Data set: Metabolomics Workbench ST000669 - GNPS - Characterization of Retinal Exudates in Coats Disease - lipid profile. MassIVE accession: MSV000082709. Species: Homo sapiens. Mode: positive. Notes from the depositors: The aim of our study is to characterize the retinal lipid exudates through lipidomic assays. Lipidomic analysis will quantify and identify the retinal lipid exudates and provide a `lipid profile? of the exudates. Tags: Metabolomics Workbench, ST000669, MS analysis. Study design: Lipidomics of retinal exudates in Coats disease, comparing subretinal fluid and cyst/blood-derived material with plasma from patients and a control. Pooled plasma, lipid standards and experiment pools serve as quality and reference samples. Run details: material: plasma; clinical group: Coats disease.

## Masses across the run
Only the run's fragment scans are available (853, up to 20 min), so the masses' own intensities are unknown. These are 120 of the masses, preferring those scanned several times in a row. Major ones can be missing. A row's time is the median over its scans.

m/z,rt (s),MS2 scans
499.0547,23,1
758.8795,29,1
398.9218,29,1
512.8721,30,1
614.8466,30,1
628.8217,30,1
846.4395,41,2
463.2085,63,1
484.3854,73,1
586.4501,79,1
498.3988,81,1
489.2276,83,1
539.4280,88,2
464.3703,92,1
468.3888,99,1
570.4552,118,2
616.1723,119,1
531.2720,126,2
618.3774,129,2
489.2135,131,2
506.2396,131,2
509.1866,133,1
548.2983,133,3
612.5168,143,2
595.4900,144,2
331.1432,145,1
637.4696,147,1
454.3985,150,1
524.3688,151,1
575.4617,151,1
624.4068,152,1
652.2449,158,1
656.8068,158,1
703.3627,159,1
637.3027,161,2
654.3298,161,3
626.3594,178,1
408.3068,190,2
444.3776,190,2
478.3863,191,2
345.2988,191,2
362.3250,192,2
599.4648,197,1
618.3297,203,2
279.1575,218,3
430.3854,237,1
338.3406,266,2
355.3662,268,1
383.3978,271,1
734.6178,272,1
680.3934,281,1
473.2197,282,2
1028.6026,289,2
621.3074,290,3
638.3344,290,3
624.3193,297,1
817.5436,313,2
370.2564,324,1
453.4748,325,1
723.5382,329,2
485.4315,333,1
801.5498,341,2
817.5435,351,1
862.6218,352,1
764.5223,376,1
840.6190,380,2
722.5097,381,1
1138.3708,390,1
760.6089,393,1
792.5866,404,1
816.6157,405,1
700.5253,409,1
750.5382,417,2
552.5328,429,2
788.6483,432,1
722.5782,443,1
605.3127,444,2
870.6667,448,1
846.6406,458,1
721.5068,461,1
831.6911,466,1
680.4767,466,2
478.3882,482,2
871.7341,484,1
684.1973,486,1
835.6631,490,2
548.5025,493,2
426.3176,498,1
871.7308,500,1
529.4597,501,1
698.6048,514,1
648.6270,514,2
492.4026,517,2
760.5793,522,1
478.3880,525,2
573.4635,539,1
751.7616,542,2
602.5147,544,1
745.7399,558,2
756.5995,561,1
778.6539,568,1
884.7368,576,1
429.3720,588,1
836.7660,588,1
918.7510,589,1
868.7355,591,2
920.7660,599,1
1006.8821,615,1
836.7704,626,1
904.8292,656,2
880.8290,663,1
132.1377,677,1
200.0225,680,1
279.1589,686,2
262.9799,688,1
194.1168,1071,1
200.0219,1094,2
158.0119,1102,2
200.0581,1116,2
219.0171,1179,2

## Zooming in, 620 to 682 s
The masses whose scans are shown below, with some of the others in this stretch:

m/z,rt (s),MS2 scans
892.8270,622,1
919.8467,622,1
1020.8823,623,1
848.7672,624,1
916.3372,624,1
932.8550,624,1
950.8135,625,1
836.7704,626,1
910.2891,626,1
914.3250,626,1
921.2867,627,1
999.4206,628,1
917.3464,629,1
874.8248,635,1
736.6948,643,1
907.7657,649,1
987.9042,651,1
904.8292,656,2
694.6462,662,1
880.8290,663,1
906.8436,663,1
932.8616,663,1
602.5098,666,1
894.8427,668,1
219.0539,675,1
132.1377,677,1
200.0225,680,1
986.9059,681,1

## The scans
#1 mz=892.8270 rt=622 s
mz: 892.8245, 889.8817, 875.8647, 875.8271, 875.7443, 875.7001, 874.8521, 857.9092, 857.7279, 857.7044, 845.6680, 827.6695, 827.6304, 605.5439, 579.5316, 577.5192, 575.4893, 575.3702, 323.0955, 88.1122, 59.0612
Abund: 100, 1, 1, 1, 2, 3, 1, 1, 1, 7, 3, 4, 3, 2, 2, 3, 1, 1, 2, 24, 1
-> The ion is C56H110NO6+. This scan alone may not settle the call.
Fragment ions:
- 892.8245 = C56H110NO6+ (precursor)
- 579.5316 = C37H71O4+
- 577.5192 = C37H69O4+

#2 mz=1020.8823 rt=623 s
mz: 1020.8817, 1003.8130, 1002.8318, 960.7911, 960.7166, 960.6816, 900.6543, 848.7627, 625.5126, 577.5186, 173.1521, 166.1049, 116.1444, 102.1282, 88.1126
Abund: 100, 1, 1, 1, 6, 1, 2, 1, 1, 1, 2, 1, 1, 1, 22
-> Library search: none. Formula: undetermined. Low-mass fragments fit 102.1282 C6H16N+, 88.1126 C5H14N+.

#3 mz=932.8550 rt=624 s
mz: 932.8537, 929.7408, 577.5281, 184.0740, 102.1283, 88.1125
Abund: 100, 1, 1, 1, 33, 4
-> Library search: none. Formula: undetermined. Low-mass fragments fit 102.1283 C6H16N+, 88.1125 C5H14N+.

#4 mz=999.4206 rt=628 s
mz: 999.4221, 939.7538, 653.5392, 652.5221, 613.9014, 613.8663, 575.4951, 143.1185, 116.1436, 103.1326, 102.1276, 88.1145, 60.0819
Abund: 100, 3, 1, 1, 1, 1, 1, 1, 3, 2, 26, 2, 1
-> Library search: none. Formula: undetermined. Low-mass fragments fit 116.1436 C7H18N+, 102.1276 C6H16N+.

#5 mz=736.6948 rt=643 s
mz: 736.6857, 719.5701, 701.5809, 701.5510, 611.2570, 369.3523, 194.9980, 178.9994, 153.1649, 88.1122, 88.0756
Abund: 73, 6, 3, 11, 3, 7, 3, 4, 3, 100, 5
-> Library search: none. Tentative formulas, best first: C50H90NO2+, score 0.58. Low-mass fragments fit 88.1122 C5H14N+, 88.0756 C4H10NO+.

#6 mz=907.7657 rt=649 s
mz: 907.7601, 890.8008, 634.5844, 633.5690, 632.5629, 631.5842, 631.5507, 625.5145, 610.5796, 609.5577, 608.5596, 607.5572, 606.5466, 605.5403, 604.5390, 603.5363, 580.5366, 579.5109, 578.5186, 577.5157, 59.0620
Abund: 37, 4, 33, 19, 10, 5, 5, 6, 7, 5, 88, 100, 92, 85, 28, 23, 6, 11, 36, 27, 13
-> Tentative composition C57H104NaO6+. This ion alone may not settle the call.

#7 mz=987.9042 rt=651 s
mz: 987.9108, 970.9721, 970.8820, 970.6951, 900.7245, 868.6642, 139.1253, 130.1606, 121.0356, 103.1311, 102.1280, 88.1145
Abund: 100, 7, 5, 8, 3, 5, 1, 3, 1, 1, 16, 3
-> Tentative composition C63H120NO6+. The selected precursor is its M+1 isotope peak.

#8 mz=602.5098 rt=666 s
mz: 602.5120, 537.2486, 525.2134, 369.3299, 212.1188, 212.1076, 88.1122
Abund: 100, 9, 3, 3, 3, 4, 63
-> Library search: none. Tentative formulas, best first: C38H68NO4+, score 0.21. Low-mass fragments fit 88.1122 C5H14N+.

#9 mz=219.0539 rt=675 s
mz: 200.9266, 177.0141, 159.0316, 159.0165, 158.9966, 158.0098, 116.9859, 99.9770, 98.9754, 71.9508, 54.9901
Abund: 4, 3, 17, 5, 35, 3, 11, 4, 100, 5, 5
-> Reads as metal adduct ion.

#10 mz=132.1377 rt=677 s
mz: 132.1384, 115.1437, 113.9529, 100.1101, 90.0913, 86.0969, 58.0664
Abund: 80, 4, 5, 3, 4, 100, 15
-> The ion is C7H18NO+. This scan alone may not settle the call.
Fragment ions:
- 132.1384 = C7H18NO+ (precursor)
- 90.0913 = C4H12NO+ (C3H6 lost)
- 86.0969 = C5H12N+ (C2H6O lost)

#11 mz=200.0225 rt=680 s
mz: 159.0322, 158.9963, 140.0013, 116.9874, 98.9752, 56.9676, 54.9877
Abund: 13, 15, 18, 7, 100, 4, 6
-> Reads as calcium adduct ion (CaC6H10NO4+).

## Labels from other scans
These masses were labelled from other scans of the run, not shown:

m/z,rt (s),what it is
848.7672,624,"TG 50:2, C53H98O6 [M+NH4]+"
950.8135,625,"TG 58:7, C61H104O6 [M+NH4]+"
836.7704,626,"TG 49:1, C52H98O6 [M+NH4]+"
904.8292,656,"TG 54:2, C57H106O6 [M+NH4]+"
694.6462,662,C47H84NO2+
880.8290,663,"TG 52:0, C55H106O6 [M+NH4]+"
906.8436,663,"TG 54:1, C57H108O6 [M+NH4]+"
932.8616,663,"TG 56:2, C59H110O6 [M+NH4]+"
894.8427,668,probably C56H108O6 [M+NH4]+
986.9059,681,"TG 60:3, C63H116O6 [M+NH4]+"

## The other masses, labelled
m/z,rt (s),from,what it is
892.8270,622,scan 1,probably C56H110NO6+
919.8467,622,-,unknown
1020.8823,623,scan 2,unknown
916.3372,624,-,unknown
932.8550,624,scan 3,unknown
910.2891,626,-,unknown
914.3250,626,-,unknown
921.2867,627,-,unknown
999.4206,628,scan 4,unknown
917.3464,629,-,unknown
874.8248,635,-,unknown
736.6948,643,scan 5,unknown
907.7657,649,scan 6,tentatively C57H104NaO6+
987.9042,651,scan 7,perhaps an isotope peak of C63H120NO6+
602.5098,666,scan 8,unknown
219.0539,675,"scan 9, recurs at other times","probably a metal adduct ion (perhaps background, or a peak's tail)"
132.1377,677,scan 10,probably C7H18NO+
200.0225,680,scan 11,probably a calcium adduct ion